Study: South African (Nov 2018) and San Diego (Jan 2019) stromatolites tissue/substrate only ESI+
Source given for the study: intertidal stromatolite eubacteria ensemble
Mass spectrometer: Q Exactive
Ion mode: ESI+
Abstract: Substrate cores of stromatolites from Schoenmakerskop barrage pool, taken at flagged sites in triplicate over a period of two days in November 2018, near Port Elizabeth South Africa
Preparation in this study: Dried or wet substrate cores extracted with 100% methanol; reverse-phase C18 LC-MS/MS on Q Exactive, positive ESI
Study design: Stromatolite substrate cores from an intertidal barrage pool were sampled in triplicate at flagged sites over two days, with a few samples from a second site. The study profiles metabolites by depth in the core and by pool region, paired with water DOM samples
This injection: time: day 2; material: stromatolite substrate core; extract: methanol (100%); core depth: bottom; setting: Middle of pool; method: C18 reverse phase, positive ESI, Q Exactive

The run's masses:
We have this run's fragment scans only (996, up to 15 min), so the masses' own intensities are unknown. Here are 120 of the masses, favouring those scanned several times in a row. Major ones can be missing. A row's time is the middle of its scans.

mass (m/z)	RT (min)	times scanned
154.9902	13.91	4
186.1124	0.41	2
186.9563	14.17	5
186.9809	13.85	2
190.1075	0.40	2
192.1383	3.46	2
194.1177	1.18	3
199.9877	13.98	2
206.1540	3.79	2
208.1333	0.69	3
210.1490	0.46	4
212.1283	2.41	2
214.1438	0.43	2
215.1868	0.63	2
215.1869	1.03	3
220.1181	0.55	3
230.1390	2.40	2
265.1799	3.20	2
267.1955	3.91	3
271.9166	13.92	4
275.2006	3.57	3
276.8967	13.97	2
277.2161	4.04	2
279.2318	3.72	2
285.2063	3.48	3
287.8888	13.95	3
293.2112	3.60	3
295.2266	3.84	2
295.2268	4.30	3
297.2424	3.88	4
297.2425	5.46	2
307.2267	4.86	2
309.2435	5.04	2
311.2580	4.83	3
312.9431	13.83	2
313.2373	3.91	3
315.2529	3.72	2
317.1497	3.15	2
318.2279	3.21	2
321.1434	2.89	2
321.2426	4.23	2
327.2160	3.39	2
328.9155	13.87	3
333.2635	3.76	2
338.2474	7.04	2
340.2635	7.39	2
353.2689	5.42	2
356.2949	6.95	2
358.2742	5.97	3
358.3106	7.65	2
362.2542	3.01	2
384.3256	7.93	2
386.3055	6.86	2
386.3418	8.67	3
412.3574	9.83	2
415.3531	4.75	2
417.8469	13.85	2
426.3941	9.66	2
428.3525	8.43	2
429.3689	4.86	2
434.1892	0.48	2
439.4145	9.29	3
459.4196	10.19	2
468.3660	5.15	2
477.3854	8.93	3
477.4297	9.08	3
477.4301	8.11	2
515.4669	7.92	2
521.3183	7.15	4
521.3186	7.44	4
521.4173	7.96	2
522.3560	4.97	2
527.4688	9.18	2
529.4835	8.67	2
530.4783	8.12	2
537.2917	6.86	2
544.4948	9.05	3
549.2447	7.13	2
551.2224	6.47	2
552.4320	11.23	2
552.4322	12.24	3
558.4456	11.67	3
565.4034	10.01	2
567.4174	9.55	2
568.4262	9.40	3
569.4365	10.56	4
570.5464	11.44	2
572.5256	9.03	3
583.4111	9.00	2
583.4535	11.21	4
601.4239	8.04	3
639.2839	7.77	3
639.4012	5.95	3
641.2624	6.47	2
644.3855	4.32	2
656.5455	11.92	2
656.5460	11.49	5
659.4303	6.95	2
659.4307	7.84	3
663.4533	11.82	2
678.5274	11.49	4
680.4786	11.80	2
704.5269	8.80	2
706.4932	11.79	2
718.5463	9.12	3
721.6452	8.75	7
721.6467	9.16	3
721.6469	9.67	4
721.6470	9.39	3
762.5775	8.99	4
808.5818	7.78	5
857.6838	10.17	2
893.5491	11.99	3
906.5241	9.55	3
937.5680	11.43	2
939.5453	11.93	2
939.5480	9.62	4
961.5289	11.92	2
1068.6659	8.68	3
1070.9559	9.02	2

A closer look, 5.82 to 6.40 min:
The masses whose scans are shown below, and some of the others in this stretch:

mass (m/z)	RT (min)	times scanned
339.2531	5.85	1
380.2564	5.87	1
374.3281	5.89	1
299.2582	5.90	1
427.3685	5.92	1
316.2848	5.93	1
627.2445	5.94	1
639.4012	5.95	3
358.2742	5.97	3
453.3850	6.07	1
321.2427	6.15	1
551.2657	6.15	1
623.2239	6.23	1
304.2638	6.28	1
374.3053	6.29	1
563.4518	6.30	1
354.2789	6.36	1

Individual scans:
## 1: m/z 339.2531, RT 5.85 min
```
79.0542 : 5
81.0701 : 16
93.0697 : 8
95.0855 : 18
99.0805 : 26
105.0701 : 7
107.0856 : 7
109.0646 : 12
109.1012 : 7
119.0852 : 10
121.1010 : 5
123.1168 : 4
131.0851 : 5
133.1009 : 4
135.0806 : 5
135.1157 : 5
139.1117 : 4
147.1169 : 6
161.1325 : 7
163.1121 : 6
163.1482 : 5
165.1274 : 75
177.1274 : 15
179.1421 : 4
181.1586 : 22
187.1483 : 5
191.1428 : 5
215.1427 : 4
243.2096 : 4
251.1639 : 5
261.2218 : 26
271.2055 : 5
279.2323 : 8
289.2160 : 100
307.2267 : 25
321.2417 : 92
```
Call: Likely formula C20H34O4 ([M+H]+, ion C20H35O4+). Confidence 0.98.
Peak formulas, by exact mass:
- 79.0542 = C6H7+
- 81.0701 = C6H9+
- 93.0697 = C7H9+
- 95.0855 = C7H11+
- 99.0805 = C6H11O+
- 105.0701 = C8H9+
- 107.0856 = C8H11+
- 109.0646 = C7H9O+
- 109.1012 = C8H13+
- 119.0852 = C9H11+
- 121.1010 = C9H13+
- 123.1168 = C9H15+
- 131.0851 = C10H11+
- 133.1009 = C10H13+
- 135.0806 = C9H11O+
- 139.1117 = C9H15O+
- 147.1169 = C11H15+ (C9H20O4 lost)
- 161.1325 = C12H17+ (C8H18O4 lost)
- 163.1121 = C11H15O+ (C9H20O3 lost)
- 163.1482 = C12H19+ (C8H16O4 lost)
- 165.1274 = C11H17O+ (C9H18O3 lost)
- 177.1274 = C12H17O+ (C8H18O3 lost)
- 179.1421 = C12H19O+ (C8H16O3 lost)
- 181.1586 = C12H21O+ (C8H14O3 lost)
- 191.1428 = C13H19O+ (C7H16O3 lost)
- 251.1639 = C15H23O3+ (C5H12O lost)
- 261.2218 = C18H29O+ (C2H6O3 lost)
- 271.2055 = C19H27O+
- 279.2323 = C18H31O2+ (C2H4O2 lost)
- 289.2160 = C19H29O2+
- 307.2267 = C19H31O3+ (CH4O lost)
- 321.2417 = C20H33O3+ (H2O lost)

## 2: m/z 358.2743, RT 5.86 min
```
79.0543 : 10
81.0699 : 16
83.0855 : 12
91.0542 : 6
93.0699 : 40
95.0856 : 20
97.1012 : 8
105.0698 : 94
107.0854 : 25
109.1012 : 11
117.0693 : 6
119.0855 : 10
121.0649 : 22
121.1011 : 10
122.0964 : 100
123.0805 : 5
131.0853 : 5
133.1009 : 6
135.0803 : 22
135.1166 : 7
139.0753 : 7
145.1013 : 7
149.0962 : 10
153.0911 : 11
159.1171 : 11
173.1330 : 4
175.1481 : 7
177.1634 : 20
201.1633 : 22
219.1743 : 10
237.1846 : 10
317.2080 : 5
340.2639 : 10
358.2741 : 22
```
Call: Likely formula C23H35NO2 ([M+H]+, ion C23H36NO2+). Confidence 0.86.
Peak formulas, by exact mass:
- 79.0543 = C6H7+
- 81.0699 = C6H9+
- 83.0855 = C6H11+
- 91.0542 = C7H7+
- 93.0699 = C7H9+
- 95.0856 = C7H11+
- 97.1012 = C7H13+
- 105.0698 = C8H9+
- 107.0854 = C8H11+
- 109.1012 = C8H13+
- 117.0693 = C9H9+
- 119.0855 = C9H11+
- 121.0649 = C8H9O+
- 121.1011 = C9H13+
- 122.0964 = C8H12N+
- 123.0805 = C8H11O+
- 131.0853 = C10H11+
- 133.1009 = C10H13+
- 135.0803 = C9H11O+
- 135.1166 = C10H15+
- 139.0753 = C8H11O2+
- 145.1013 = C11H13+
- 149.0962 = C10H13O+
- 153.0911 = C9H13O2+
- 159.1171 = C12H15+ (C11H21NO2 lost)
- 175.1481 = C13H19+ (C10H17NO2 lost)
- 177.1634 = C13H21+ (C10H15NO2 lost)
- 201.1633 = C15H21+ (C8H15NO2 lost)
- 219.1743 = C15H23O+ (C8H13NO lost)
- 237.1846 = C15H25O2+ (C8H11N lost)
- 340.2639 = C23H34NO+ (H2O lost)
- 358.2741 = precursor

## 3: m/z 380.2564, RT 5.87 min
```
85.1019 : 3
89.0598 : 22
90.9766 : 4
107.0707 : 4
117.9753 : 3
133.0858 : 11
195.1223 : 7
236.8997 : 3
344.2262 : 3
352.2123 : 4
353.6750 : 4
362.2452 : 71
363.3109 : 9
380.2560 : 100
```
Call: Likely formula C23H35NO2 ([M+Na]+, ion C23H35NNaO2+). This ion alone may not settle the call. Confidence 0.80.
Peak formulas, by exact mass:
- 85.1019 = C6H13+
- 362.2452 = C23H33NNaO+ (H2O lost)
- 380.2560 = precursor

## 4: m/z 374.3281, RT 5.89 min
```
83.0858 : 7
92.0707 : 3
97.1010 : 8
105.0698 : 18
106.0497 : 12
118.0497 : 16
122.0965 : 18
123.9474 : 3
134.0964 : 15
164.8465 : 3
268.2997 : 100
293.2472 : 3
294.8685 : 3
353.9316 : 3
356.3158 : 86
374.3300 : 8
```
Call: Likely formula C21H43NO4 ([M+H]+, ion C21H44NO4+). Confidence 0.96.
Peak formulas, by exact mass:
- 83.0858 = C6H11+
- 97.1010 = C7H13+
- 105.0698 = C8H9+
- 106.0497 = C3H8NO3+
- 118.0497 = C4H8NO3+
- 122.0965 = C8H12N+
- 134.0964 = C9H12N+
- 268.2997 = C18H38N+ (C3H6O4 lost)
- 356.3158 = C21H42NO3+ (H2O lost)
- 374.3300 = precursor

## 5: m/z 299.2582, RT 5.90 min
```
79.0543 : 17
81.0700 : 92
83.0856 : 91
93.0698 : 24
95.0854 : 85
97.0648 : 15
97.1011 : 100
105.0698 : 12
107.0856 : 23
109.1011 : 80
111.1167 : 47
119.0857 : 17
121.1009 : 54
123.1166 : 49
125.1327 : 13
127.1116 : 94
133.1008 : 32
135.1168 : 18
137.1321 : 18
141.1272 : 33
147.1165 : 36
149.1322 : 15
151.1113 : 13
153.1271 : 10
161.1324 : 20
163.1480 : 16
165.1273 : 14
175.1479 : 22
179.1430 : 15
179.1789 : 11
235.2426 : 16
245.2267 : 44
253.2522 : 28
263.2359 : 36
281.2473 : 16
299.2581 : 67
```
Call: The ion is C18H35O3+. Confidence 1.00.
Peak formulas, by exact mass:
- 79.0543 = C6H7+
- 81.0700 = C6H9+
- 83.0856 = C6H11+
- 93.0698 = C7H9+
- 95.0854 = C7H11+
- 97.0648 = C6H9O+
- 97.1011 = C7H13+
- 105.0698 = C8H9+
- 107.0856 = C8H11+
- 109.1011 = C8H13+ (C10H22O3 lost)
- 111.1167 = C8H15+ (C10H20O3 lost)
- 119.0857 = C9H11+
- 121.1009 = C9H13+
- 123.1166 = C9H15+ (C9H20O3 lost)
- 125.1327 = C9H17+ (C9H18O3 lost)
- 127.1116 = C8H15O+ (C10H20O2 lost)
- 133.1008 = C10H13+
- 135.1168 = C10H15+
- 137.1321 = C10H17+ (C8H18O3 lost)
- 141.1272 = C9H17O+ (C9H18O2 lost)
- 147.1165 = C11H15+
- 149.1322 = C11H17+
- 151.1113 = C10H15O+
- 153.1271 = C10H17O+ (C8H18O2 lost)
- 161.1324 = C12H17+
- 163.1480 = C12H19+
- 179.1789 = C13H23+ (C5H12O3 lost)
- 235.2426 = C17H31+ (CH2O2 + H2O lost)
- 245.2267 = C18H29+ (3 H2O lost)
- 253.2522 = C17H33O+ (CH2O2 lost)
- 263.2359 = C18H31O+ (2 H2O lost)
- 281.2473 = C18H33O2+ (H2O lost)
- 299.2581 = precursor

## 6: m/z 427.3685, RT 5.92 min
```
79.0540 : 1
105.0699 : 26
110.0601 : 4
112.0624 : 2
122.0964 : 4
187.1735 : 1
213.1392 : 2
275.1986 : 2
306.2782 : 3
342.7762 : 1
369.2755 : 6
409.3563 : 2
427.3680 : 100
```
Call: Tentative composition C28H47N2O+. Confidence 0.78.
Peak formulas, by exact mass:
- 79.0540 = C6H7+
- 105.0699 = C8H9+
- 110.0601 = C6H8NO+
- 122.0964 = C8H12N+
- 213.1392 = C14H17N2+
- 306.2782 = C20H36NO+ (C8H11N lost)
- 409.3563 = C28H45N2+ (H2O lost)
- 427.3680 = precursor

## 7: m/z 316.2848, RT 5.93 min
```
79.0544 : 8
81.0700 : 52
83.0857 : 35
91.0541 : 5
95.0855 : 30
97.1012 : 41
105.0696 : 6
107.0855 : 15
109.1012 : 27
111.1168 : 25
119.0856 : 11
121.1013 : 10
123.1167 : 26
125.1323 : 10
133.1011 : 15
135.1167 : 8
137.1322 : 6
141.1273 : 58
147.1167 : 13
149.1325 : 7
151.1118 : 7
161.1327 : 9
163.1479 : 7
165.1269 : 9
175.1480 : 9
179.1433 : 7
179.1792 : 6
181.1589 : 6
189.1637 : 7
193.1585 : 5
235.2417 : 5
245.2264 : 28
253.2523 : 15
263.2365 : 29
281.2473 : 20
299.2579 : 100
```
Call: The ion is C18H38NO3+. Confidence 1.00.
Peak formulas, by exact mass:
- 79.0544 = C6H7+
- 81.0700 = C6H9+
- 83.0857 = C6H11+
- 91.0541 = C7H7+
- 95.0855 = C7H11+
- 97.1012 = C7H13+
- 105.0696 = C8H9+
- 107.0855 = C8H11+
- 109.1012 = C8H13+
- 111.1168 = C8H15+
- 119.0856 = C9H11+
- 121.1013 = C9H13+
- 123.1167 = C9H15+
- 125.1323 = C9H17+ (C9H21NO3 lost)
- 133.1011 = C10H13+
- 135.1167 = C10H15+
- 137.1322 = C10H17+
- 141.1273 = C9H17O+ (C9H21NO2 lost)
- 147.1167 = C11H15+
- 149.1325 = C11H17+
- 151.1118 = C10H15O+
- 161.1327 = C12H17+
- 163.1479 = C12H19+
- 165.1269 = C11H17O+
- 235.2417 = C17H31+
- 245.2264 = C18H29+
- 253.2523 = C17H33O+ (CH5NO2 lost)
- 263.2365 = C18H31O+ (2 H2O + NH3 lost)
- 281.2473 = C18H33O2+ (H2O + NH3 lost)
- 299.2579 = C18H35O3+ (NH3 lost)

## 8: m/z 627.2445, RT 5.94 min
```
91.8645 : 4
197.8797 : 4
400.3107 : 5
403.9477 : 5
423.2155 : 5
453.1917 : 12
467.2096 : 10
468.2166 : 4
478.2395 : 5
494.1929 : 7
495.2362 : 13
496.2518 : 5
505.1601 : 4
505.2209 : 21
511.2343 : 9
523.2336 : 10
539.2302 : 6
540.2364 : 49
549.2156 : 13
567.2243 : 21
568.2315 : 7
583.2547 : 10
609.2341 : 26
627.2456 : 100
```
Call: Likely formula C34H34N4O8 ([M+H]+, ion C34H35N4O8+). Confidence 0.85.
Peak formulas, by exact mass:
- 423.2155 = C26H31O5+
- 467.2096 = C30H29NO4+•
- 468.2166 = C30H30NO4+ (C4H5N3O4 lost)
- 494.1929 = C26H28N3O7+ (C8H7NO lost)
- 505.1601 = C27H25N2O8+ (C7H10N2 lost)
- 505.2209 = C30H33O7+ (C4H2N4O lost)
- 567.2243 = C32H31N4O6+ (C2H4O2 lost)
- 583.2547 = C33H35N4O6+ (CO2 lost)
- 609.2341 = C34H33N4O7+ (H2O lost)
- 627.2456 = precursor

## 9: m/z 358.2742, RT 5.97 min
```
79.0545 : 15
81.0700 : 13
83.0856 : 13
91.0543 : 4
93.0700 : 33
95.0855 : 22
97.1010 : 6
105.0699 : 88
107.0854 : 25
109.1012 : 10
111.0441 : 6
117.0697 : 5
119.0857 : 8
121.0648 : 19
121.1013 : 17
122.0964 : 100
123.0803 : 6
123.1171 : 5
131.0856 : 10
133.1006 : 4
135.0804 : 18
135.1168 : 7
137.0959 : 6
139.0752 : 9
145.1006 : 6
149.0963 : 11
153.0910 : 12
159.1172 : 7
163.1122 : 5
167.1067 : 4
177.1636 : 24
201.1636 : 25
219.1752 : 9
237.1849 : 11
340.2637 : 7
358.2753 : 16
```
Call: Likely formula C23H35NO2 ([M+H]+, ion C23H36NO2+). Confidence 0.86.
Peak formulas, by exact mass:
- 79.0545 = C6H7+
- 81.0700 = C6H9+
- 83.0856 = C6H11+
- 93.0700 = C7H9+
- 95.0855 = C7H11+
- 97.1010 = C7H13+
- 105.0699 = C8H9+
- 107.0854 = C8H11+
- 109.1012 = C8H13+
- 111.0441 = C6H7O2+
- 117.0697 = C9H9+
- 119.0857 = C9H11+
- 121.0648 = C8H9O+
- 121.1013 = C9H13+
- 122.0964 = C8H12N+
- 123.0803 = C8H11O+
- 123.1171 = C9H15+
- 131.0856 = C10H11+
- 135.0804 = C9H11O+
- 135.1168 = C10H15+
- 137.0959 = C9H13O+
- 139.0752 = C8H11O2+
- 145.1006 = C11H13+
- 149.0963 = C10H13O+
- 153.0910 = C9H13O2+
- 159.1172 = C12H15+ (C11H21NO2 lost)
- 163.1122 = C11H15O+ (C12H21NO lost)
- 167.1067 = C10H15O2+ (C13H21N lost)
- 177.1636 = C13H21+ (C10H15NO2 lost)
- 201.1636 = C15H21+ (C8H15NO2 lost)
- 219.1752 = C15H23O+ (C8H13NO lost)
- 237.1849 = C15H25O2+ (C8H11N lost)
- 340.2637 = C23H34NO+ (H2O lost)
- 358.2753 = precursor

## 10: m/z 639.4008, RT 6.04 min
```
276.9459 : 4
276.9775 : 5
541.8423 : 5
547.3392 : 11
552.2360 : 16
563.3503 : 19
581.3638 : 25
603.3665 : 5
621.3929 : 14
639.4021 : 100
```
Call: Tentative composition C40H56NaO5+.

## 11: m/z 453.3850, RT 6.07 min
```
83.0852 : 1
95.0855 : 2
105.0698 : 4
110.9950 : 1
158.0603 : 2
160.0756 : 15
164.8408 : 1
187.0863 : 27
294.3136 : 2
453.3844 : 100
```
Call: Tentative composition C30H49N2O+. Confidence 0.74.
Peak formulas, by exact mass:
- 95.0855 = C7H11+
- 105.0698 = C8H9+
- 158.0603 = C10H8NO+
- 160.0756 = C10H10NO+
- 187.0863 = C11H11N2O+
- 453.3844 = precursor

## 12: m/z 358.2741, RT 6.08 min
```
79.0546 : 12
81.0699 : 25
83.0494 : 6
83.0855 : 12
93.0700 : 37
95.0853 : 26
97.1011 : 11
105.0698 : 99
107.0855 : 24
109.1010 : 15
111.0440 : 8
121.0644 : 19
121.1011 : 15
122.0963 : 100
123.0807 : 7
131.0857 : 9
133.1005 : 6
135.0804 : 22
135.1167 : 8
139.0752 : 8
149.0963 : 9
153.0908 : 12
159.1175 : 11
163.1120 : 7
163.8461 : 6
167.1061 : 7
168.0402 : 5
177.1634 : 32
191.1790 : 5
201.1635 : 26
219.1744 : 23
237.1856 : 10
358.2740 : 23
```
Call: Likely formula C23H35NO2 ([M+H]+, ion C23H36NO2+). Confidence 0.86.
Peak formulas, by exact mass:
- 79.0546 = C6H7+
- 81.0699 = C6H9+
- 83.0494 = C5H7O+
- 83.0855 = C6H11+
- 93.0700 = C7H9+
- 95.0853 = C7H11+
- 97.1011 = C7H13+
- 105.0698 = C8H9+
- 107.0855 = C8H11+
- 109.1010 = C8H13+
- 111.0440 = C6H7O2+
- 121.0644 = C8H9O+
- 121.1011 = C9H13+
- 122.0963 = C8H12N+
- 123.0807 = C8H11O+
- 131.0857 = C10H11+
- 133.1005 = C10H13+
- 135.0804 = C9H11O+
- 135.1167 = C10H15+
- 139.0752 = C8H11O2+
- 149.0963 = C10H13O+
- 153.0908 = C9H13O2+
- 159.1175 = C12H15+ (C11H21NO2 lost)
- 163.1120 = C11H15O+ (C12H21NO lost)
- 167.1061 = C10H15O2+ (C13H21N lost)
- 177.1634 = C13H21+ (C10H15NO2 lost)
- 191.1790 = C14H23+ (C9H13NO2 lost)
- 201.1635 = C15H21+ (C8H15NO2 lost)
- 219.1744 = C15H23O+ (C8H13NO lost)
- 237.1856 = C15H25O2+ (C8H11N lost)
- 358.2740 = precursor

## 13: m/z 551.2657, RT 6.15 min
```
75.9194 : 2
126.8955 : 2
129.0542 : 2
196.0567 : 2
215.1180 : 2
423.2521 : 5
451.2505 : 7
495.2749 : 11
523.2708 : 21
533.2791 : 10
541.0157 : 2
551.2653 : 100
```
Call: Losses from the precursor: CO to 523.2708. Fragments with one fitting formula: 129.0542 C6H9O3+. No formula scored well. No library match.

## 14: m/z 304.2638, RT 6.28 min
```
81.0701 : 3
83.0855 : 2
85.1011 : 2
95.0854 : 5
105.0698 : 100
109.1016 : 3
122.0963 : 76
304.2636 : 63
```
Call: [M+H]+ of C20H33NO; probably Phenylethylamide 303.3, CCCCCCCCCCCC(=O)NCCc1ccccc1 or a near isomer. Confidence 0.78. Likely class: Fatty Acyls.
Peak formulas, by exact mass:
- 95.0854 = C7H11+
- 105.0698 = C8H9+ (C12H25NO lost)
- 122.0963 = C8H12N+ (C12H22O lost)
- 304.2636 = precursor

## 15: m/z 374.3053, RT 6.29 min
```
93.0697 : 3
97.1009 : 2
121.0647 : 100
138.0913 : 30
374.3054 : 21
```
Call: The ion is C24H40NO2+. Confidence 1.00.
Peak formulas, by exact mass:
- 121.0647 = C8H9O+
- 138.0913 = C8H12NO+
- 374.3054 = precursor

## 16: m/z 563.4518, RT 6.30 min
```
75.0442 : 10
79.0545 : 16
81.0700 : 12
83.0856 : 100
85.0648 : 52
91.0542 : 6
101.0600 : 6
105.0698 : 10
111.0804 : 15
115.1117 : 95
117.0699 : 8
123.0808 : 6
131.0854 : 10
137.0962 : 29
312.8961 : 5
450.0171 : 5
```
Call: Formula C31H62O8 ([M+H]+), rings plus double bonds: 1. No structure assigned.
Peak formulas, by exact mass:
- 75.0442 = C3H7O2+
- 79.0545 = C6H7+
- 81.0700 = C6H9+
- 83.0856 = C6H11+
- 85.0648 = C5H9O+
- 91.0542 = C7H7+
- 101.0600 = C5H9O2+
- 105.0698 = C8H9+
- 111.0804 = C7H11O+
- 115.1117 = C7H15O+
- 117.0699 = C9H9+
- 123.0808 = C8H11O+
- 131.0854 = C10H11+
- 137.0962 = C9H13O+

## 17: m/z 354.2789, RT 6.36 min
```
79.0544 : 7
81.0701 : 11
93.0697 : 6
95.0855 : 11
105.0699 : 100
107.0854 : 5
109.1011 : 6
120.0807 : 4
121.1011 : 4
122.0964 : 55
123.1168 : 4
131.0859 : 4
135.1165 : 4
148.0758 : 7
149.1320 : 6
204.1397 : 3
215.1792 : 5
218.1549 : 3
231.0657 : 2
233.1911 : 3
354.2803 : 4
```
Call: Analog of FA 18:3 amide of phenethylamine; mass difference -28.0313, -C2H4. (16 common, 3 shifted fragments) Likely C24H35NO, observed as [M+H]+. Likely change: C2H4 fewer (chain two carbons shorter).
Peak formulas, by exact mass:
- 79.0544 = C6H7+
- 81.0701 = C6H9+
- 93.0697 = C7H9+
- 95.0855 = C7H11+
- 105.0699 = C8H9+
- 107.0854 = C8H11+
- 109.1011 = C8H13+
- 120.0807 = C8H10N+
- 121.1011 = C9H13+
- 122.0964 = C8H12N+
- 123.1168 = C9H15+
- 131.0859 = C10H11+
- 135.1165 = C10H15+
- 148.0758 = C9H10NO+
- 149.1320 = C11H17+
- 215.1792 = C16H23+ (C8H13NO lost)
- 218.1549 = C14H20NO+ (C10H16 lost)
- 354.2803 = precursor

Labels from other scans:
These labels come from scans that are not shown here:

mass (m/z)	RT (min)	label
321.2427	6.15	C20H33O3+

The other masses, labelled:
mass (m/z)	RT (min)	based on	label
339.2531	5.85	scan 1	probably C20H34O4 [M+H]+
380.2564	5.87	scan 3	probably C23H35NO2 [M+Na]+
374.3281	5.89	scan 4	probably C21H43NO4 [M+H]+
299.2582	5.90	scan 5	C18H35O3+
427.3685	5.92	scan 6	tentatively C28H47N2O+
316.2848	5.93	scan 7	C18H38NO3+
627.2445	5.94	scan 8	probably C34H34N4O8 [M+H]+
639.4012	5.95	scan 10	tentatively C40H56NaO5+
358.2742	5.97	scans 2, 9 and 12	probably C23H35NO2 [M+H]+
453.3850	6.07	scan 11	tentatively C30H49N2O+
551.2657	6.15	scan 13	unassigned
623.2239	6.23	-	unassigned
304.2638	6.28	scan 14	likely Phenylethylamide 303.3 or an isomer, C20H33NO [M+H]+
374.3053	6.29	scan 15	C24H40NO2+
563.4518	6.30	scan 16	probably C31H62O8 [M+H]+
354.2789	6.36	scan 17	probably C24H35NO [M+H]+